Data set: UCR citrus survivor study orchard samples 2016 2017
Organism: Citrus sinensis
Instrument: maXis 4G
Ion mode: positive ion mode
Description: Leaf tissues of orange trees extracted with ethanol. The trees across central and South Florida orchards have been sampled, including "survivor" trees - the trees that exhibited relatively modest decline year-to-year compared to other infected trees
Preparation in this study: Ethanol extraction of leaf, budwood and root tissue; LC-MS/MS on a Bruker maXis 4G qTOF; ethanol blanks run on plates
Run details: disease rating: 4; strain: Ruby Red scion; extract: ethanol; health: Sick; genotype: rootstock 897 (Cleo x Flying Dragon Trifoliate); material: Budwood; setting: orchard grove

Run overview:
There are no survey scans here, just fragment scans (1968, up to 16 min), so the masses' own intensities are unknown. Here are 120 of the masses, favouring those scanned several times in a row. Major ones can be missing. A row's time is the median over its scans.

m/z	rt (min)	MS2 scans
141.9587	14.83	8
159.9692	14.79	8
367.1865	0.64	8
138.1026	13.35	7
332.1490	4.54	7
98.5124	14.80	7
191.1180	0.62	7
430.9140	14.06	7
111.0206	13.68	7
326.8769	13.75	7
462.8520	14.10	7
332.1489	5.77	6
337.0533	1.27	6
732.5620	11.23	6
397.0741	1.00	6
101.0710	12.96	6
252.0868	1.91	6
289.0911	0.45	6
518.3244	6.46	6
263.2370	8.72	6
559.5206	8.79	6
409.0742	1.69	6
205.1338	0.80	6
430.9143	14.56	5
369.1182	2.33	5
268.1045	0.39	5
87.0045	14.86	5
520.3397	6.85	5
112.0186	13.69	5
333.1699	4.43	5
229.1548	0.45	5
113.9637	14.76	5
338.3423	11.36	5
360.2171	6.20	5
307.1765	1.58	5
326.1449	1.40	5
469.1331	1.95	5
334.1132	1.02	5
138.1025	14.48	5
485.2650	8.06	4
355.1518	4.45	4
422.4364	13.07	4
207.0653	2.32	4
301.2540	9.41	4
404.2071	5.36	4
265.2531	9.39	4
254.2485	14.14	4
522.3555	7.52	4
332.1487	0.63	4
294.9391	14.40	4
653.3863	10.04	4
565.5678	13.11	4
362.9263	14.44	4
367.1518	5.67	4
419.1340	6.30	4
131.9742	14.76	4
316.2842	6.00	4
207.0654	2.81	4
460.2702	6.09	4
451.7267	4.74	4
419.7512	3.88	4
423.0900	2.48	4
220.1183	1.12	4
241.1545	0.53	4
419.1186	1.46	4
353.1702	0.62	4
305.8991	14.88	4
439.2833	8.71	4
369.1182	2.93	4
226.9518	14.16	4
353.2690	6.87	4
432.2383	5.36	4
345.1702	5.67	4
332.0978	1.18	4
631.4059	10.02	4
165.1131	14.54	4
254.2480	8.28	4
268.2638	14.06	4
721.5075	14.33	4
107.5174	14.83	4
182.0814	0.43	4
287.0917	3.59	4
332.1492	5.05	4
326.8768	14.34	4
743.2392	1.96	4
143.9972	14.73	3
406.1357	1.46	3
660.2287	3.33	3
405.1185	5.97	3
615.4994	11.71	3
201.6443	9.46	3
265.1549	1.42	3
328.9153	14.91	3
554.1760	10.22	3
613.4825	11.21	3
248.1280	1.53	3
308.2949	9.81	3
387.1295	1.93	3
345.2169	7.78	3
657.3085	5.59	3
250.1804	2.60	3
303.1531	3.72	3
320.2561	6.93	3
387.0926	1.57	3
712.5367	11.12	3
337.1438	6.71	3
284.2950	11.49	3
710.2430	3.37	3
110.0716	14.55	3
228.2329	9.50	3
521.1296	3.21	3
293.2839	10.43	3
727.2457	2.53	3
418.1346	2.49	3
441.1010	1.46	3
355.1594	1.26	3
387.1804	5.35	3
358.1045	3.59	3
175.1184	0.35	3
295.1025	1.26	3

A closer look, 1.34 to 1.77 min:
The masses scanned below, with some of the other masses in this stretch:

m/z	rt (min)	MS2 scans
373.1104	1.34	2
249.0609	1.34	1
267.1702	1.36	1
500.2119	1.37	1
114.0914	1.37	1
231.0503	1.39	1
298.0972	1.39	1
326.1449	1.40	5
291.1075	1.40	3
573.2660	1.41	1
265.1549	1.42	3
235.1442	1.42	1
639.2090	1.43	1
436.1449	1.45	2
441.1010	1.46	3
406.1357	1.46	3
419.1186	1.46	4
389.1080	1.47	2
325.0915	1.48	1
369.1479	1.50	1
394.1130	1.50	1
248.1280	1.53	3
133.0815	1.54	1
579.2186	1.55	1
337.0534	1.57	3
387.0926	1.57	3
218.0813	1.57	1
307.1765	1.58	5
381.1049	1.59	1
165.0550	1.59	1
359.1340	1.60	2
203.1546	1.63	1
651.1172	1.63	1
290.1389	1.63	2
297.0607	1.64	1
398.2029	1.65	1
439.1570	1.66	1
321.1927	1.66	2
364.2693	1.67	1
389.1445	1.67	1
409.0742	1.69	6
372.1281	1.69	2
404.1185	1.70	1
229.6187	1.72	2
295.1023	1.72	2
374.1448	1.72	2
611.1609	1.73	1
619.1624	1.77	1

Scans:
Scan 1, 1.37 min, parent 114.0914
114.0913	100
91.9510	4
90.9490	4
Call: Best ion formula, uncertain: C6H12NO+.

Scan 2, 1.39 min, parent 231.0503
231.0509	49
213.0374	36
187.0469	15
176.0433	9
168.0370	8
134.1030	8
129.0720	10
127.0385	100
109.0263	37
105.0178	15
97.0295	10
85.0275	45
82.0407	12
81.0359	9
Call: Best ion formula, uncertain: C9H11O7+. May be an in-source fragment.

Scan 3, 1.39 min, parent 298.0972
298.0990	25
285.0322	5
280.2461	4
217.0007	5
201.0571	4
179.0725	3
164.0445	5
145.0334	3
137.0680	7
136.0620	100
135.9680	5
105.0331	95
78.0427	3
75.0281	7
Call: Fragments: 136.0620 C5H6N5+, 105.0331 C7H5O+. [M+H]+ of C11H15N5O3S, probably 5'-methylthioadenosine, CSCC1OC(n2cnc3c(N)ncnc32)C(O)C1O.
Chance of each structure for C11H15N5O3S [M+H]+: 5'-methylthioadenosine, CSCC1OC(n2cnc3c(N)ncnc32)C(O)C1O, p=0.76; none of these, p=0.24

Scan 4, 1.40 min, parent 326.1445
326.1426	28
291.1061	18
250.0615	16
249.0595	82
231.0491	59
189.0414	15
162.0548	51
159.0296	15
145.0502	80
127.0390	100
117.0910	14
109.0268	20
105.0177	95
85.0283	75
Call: Assigned product ions: 127.0390 C6H7O3+, 105.0177 C3H5O4+. Ion formula C12H24NO9+; adduct and structure open. Class: Organooxygen compounds.

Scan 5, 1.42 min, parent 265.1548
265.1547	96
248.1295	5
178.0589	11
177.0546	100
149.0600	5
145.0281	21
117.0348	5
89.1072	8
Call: Peaks explained: 248.1295 C14H18NO3+, 177.0546 C10H9O3+, 149.0600 C9H9O2+, 145.0281 C9H5O2+, 89.1072 C4H13N2+. Feruloylputrescine, C14H20N2O3, [M+H]+, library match (level 2). SMILES COc1cc(C=CC(=O)NCCCCN)ccc1O Regioisomers cannot be ruled out by MS2. Compound class: Phenylpropanoids and polyketides > Cinnamic acids and derivatives.

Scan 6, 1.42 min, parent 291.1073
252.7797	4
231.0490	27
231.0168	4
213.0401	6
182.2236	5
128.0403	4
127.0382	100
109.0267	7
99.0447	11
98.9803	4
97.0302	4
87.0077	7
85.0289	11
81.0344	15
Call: Best ion formula, uncertain: C12H19O8+. This scan alone may not settle the call.

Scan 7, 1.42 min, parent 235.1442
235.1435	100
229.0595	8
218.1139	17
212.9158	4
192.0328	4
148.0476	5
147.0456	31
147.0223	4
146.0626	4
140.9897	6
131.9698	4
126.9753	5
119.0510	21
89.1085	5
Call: Ion formula C13H19N2O2+; adduct and structure open.

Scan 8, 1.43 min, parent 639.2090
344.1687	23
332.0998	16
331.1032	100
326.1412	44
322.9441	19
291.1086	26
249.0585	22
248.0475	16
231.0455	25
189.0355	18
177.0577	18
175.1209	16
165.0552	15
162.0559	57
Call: Best ion formula, uncertain: C24H40NaO18+. This ion alone may not settle the call.

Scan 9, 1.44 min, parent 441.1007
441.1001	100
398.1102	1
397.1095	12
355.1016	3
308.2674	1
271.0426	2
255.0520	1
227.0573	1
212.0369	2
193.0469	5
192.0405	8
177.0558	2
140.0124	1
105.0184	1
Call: Assigned ions: 397.1095 C16H22NaO10+, 271.0426 C9H12NaO8+, 193.0469 C8H10NaO4+, 105.0184 C3H5O4+. C17H22NaO12+; most likely C17H22O12 as [M+Na]+. No structure assigned.

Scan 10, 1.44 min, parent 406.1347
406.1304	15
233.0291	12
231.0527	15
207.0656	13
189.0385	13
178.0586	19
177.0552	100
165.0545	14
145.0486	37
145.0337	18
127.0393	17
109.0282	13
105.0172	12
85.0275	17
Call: Peaks explained: 177.0552 C10H9O3+, 165.0545 C9H9O3+, 127.0393 C6H7O3+. C16H24NO11+; most likely C16H20O11 as [M+NH4]+. No structure assigned.

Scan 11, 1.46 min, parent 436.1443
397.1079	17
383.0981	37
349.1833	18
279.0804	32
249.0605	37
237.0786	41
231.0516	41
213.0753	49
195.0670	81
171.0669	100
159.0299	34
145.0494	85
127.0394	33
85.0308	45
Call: Appears at about the same time as scan 9, and the two masses fit one molecule, C17H22O12, as [M+Na]+ there and [M+NH4]+ here. So this ion is probably C17H26NO12+.

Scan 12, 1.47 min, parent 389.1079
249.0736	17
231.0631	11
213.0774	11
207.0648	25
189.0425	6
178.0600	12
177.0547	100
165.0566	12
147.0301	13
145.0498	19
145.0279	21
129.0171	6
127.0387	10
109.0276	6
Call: Comes out with scan 10, and together they fit one molecule, C16H20O11, as [M+NH4]+ there and [M+H]+ here. The ion is then C16H21O11+.

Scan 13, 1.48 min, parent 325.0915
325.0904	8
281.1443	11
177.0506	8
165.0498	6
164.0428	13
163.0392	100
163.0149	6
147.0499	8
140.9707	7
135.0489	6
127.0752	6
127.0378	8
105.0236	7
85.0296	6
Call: Fragment formulas: 163.0392 C9H7O3+, 127.0752 C7H11O2+. Best ion formula, uncertain: C15H17O8+.

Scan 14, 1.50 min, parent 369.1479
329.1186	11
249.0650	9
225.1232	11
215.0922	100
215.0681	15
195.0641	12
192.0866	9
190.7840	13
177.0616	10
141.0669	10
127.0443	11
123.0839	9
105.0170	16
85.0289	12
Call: Low-mass fragments fit 85.0289 C4H5O2+.

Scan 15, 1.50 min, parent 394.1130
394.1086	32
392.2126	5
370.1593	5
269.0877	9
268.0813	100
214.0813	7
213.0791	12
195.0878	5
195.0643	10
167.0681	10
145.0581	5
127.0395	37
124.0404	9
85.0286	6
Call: C18H20NO9+; most likely C18H19NO9 as [M+H]+. No structure assigned. This scan alone may not settle the call.
Chance of each structure for C18H19NO9 [M+H]+: Cc1occc(=O)c1OC1OC(COC(=O)c2cccnc2)C(O)C(O)C1O (in silico), p=0.20; none of these, p=0.80

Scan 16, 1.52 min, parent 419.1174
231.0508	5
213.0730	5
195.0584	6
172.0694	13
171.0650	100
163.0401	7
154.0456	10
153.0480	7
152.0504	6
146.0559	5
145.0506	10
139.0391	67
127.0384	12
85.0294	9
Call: Appears at about the same time as scan 9, and together they fit one molecule, C17H22O12, as [M+Na]+ there and [M+H]+ here. So this ion is probably C17H23O12+.

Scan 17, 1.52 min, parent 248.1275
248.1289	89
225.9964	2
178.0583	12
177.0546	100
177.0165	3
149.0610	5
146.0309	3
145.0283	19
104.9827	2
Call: Best ion formula, uncertain: C14H18NO3+. This ion alone may not settle the call.

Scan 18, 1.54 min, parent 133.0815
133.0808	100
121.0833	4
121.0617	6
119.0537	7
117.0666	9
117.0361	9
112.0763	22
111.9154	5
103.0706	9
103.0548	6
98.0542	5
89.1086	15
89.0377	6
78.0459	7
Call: Mass differences fit CH2O to 103.0706.

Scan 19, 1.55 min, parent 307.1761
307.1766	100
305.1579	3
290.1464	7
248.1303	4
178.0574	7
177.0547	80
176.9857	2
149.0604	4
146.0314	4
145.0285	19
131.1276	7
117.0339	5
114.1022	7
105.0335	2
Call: Assigned product ions: 177.0547 C10H9O3+, 145.0285 C9H5O2+, 114.1022 C5H12N3+. [M+H]+ of C15H22N4O3, probably Feruloyl agmatine, COc1cc(C=CC(=O)NCCCCNC(=N)N)ccc1O. Class: Cinnamic acids and derivatives.
Chance of each structure for C15H22N4O3 [M+H]+: Feruloyl agmatine, COc1cc(C=CC(=O)NCCCCNC(=N)N)ccc1O, p=0.76; none of these, p=0.24

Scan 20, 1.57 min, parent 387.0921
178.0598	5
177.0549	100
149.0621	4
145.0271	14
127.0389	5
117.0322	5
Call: C16H19O11+; most likely C16H18O11 as [M+H]+. No structure assigned. This scan alone may not settle the call.
Chance of each structure for C16H18O11 [M+H]+: O-Feruloylgalactaric acid, COc1cc(C=CC(=O)OC(C(=O)O)C(O)C(O)C(O)C(=O)O)ccc1O, p=0.26; none of these, p=0.74

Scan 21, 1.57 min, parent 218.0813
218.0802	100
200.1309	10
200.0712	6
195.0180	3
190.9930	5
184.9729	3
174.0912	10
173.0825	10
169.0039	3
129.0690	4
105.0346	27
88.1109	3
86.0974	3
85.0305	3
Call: Ion formula C12H12NO3+; adduct and structure open. This scan alone may not settle the call.

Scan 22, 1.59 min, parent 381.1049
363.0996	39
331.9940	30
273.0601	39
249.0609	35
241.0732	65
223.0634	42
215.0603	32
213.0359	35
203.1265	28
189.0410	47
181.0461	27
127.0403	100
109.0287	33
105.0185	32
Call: Best ion formula, uncertain: C14H21O12+. This scan alone may not settle the call.

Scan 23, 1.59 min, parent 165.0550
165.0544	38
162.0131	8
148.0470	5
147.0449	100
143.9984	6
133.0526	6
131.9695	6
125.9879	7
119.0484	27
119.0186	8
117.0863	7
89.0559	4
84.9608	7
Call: Ion formula C9H9O3+; adduct and structure open. Class: Cinnamic acids and derivatives. This scan alone may not settle the call.

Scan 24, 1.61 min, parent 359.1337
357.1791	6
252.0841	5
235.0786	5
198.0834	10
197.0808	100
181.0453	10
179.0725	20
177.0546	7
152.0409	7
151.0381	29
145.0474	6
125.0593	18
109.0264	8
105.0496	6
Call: Assigned ions: 197.0808 C10H13O4+, 125.0593 C7H9O2+. C16H23O9+; most likely C16H22O9 as [M+H]+. No structure assigned.

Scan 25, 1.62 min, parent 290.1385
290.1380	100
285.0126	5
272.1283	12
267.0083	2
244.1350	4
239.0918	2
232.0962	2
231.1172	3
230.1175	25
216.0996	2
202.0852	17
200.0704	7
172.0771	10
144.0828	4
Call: Ion formula C16H20NO4+; adduct and structure open. This scan alone may not settle the call.

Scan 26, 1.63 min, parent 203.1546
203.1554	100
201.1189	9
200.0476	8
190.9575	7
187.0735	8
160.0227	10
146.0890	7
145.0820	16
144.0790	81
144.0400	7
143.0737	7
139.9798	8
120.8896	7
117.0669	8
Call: Best ion formula, uncertain: C13H19N2+.

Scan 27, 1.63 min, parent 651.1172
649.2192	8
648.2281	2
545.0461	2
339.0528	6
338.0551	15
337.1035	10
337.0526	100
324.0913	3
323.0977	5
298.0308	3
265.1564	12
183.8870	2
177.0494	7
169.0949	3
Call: Best ion formula, uncertain: C26H28NaO18+. This scan alone may not settle the call.

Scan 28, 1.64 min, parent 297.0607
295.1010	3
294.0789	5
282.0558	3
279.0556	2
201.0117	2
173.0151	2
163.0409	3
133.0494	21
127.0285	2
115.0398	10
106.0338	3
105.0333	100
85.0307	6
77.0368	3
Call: Fragments: 133.0494 C5H9O4+, 115.0398 C5H7O3+, 105.0333 C7H5O+. Best ion formula, uncertain: C13H13O8+.

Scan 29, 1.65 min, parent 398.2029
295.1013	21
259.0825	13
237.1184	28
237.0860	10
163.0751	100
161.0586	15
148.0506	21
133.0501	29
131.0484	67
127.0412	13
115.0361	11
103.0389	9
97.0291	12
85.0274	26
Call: Fragment formulas: 163.0751 C10H11O2+, 133.0501 C5H9O4+, 131.0484 C9H7O+. Best ion formula, uncertain: C16H32NO10+.
Chance of each structure for C16H28O10 [M+NH4]+: Prenyl apiosyl-(1->6)-glucoside, CC(C)=CCOC1OC(COC2OCC(O)(CO)C2O)C(O)C(O)C1O, p=0.15; C=CC(C)(C)OC1OC(COC2OCC(O)(CO)C2O)C(O)C(O)C1O, p=0.08; 3-Methyl-3-butenyl apiosyl-(1->6)-glucoside, C=C(C)CCOC1OC(COC2OCC(O)(CO)C2O)C(O)C(O)C1O, p=0.07; Pentose-Hexose + C5H9, CC(C)=CCOC1OC(COC2OCC(O)C(O)C2O)C(O)C(O)C1O, p=0.07; CCC=CCOC1OC(COC2OCC(O)C(O)C2O)C(O)C(O)C1O, p=0.04; none of these, p=0.59

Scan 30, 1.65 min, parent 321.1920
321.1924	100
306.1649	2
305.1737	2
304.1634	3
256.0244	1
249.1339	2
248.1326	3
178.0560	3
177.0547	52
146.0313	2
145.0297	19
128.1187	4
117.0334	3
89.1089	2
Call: C16H25N4O3+; most likely C16H24N4O3 as [M+H]+. No structure assigned. Class: Cinnamic acids and derivatives. This scan alone may not settle the call.
Chance of each structure for C16H24N4O3 [M+H]+: COc1cc(C=CC(=O)NCCCCCNC(=N)N)ccc1O (in silico), p=0.16; CNCCCCN=C(N)NC(=O)C=Cc1ccc(O)c(OC)c1, p=0.03; none of these, p=0.81

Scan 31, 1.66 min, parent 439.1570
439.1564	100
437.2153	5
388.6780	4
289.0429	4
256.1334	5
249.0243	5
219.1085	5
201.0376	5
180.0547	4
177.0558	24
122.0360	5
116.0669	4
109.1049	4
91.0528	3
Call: Best ion formula, uncertain: C19H28NaO10+. This ion alone may not settle the call.

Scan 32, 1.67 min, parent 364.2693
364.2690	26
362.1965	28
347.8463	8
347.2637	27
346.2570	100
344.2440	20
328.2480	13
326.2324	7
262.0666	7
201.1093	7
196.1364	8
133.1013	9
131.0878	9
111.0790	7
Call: Ion formula C18H38NO6+; adduct and structure open. This scan alone may not settle the call.

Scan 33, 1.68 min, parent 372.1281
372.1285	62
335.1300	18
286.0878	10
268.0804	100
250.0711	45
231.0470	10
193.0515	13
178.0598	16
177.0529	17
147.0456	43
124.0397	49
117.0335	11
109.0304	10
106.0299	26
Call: C16H22NO9+; most likely C16H21NO9 as [M+H]+. No structure assigned. This scan alone may not settle the call.
Chance of each structure for C16H21NO9 [M+H]+: CC(C)(OC1OC(COC(=O)c2cccnc2)C(O)C(O)C1O)C(=O)O (in silico), p=0.12; none of these, p=0.88

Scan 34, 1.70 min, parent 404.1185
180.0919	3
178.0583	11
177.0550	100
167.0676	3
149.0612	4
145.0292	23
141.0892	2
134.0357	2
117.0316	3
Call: Assigned ions: 177.0550 C10H9O3+, 145.0292 C9H5O2+. [M+NH4]+ of C16H18O11, probably O-Feruloylgalactaric acid, COc1cc(C=CC(=O)OC(C(=O)O)C(O)C(O)C(O)C(=O)O)ccc1O. Class: Organooxygen compounds.
Chance of each structure for C16H18O11 [M+NH4]+: O-Feruloylgalactaric acid, COc1cc(C=CC(=O)OC(C(=O)O)C(O)C(O)C(O)C(=O)O)ccc1O, p=0.80; none of these, p=0.20

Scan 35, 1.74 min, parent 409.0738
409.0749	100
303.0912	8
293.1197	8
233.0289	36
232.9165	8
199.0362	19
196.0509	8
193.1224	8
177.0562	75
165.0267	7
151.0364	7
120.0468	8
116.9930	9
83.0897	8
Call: Appears at about the same time as scan 34, and together they fit one molecule, C16H18O11, as [M+NH4]+ there and [M+Na]+ here. That would make the ion C16H18NaO11+.

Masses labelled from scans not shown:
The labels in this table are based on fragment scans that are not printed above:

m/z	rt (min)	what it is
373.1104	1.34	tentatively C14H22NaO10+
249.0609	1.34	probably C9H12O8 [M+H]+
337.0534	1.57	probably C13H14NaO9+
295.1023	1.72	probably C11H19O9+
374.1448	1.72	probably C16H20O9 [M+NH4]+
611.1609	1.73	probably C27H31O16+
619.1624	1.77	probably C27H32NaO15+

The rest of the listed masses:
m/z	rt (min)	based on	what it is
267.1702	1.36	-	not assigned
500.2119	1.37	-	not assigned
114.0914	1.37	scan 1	tentatively C6H12NO+
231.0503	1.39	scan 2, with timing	probably [M+H-H2O]+ of the molecule that gives 249.0609 (C9H12O8)
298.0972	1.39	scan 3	likely 5'-methylthioadenosine, C11H15N5O3S [M+H]+
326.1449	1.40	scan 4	C12H24NO9+
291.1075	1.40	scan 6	tentatively C12H19O8+
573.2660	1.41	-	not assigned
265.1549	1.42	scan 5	putatively Feruloylputrescine, C14H20N2O3 [M+H]+
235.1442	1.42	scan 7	probably C13H19N2O2+
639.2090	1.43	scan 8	tentatively C24H40NaO18+
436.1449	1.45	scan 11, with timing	probably [M+NH4]+ of the molecule that gives 441.1010 (C17H22O12)
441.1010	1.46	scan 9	probably C17H22O12 [M+Na]+
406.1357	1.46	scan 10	probably C16H20O11 [M+NH4]+
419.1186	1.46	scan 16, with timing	probably [M+H]+ of the molecule that gives 441.1010 (C17H22O12)
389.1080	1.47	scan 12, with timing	probably [M+H]+ of the molecule that gives 406.1357 (C16H20O11)
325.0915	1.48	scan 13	tentatively C15H17O8+
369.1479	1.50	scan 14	not assigned
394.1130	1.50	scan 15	probably C18H19NO9 [M+H]+
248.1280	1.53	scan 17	tentatively C14H18NO3+
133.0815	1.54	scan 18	not assigned
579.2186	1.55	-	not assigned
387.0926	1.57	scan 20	probably C16H18O11 [M+H]+
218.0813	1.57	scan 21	probably C12H12NO3+
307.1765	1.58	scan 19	likely Feruloyl agmatine, C15H22N4O3 [M+H]+
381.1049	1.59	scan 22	tentatively C14H21O12+
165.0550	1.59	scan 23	probably C9H9O3+
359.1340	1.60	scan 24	probably C16H22O9 [M+H]+
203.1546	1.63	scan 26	tentatively C13H19N2+
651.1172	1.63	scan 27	tentatively C26H28NaO18+
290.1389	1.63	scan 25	probably C16H20NO4+
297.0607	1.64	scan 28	tentatively C13H13O8+
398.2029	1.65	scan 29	tentatively C16H32NO10+
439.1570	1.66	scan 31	tentatively C19H28NaO10+
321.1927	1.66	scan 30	probably C16H24N4O3 [M+H]+
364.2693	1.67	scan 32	probably C18H38NO6+
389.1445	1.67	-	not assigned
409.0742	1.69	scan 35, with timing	probably [M+Na]+ of the molecule that gives 404.1185 (likely O-Feruloylgalactaric acid)
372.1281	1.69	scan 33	probably C16H21NO9 [M+H]+
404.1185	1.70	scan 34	likely O-Feruloylgalactaric acid, C16H18O11 [M+NH4]+
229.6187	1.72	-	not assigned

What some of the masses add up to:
- At 1.34 min, 2 masses probably come from one molecule, C9H12O8: 249.0609 [M+H]+ and 231.0503 [M+H-H2O]+.
- At 1.46 min, 3 masses probably come from one molecule, C17H22O12: 441.1010 [M+Na]+, 419.1186 [M+H]+ and 436.1449 [M+NH4]+.
- At 1.46 min, 2 masses probably come from one molecule, C16H20O11: 406.1357 [M+NH4]+ and 389.1080 [M+H]+.
- At 1.70 min, 2 masses probably come from one molecule, likely O-Feruloylgalactaric acid (C16H18O11): 404.1185 [M+NH4]+ and 409.0742 [M+Na]+.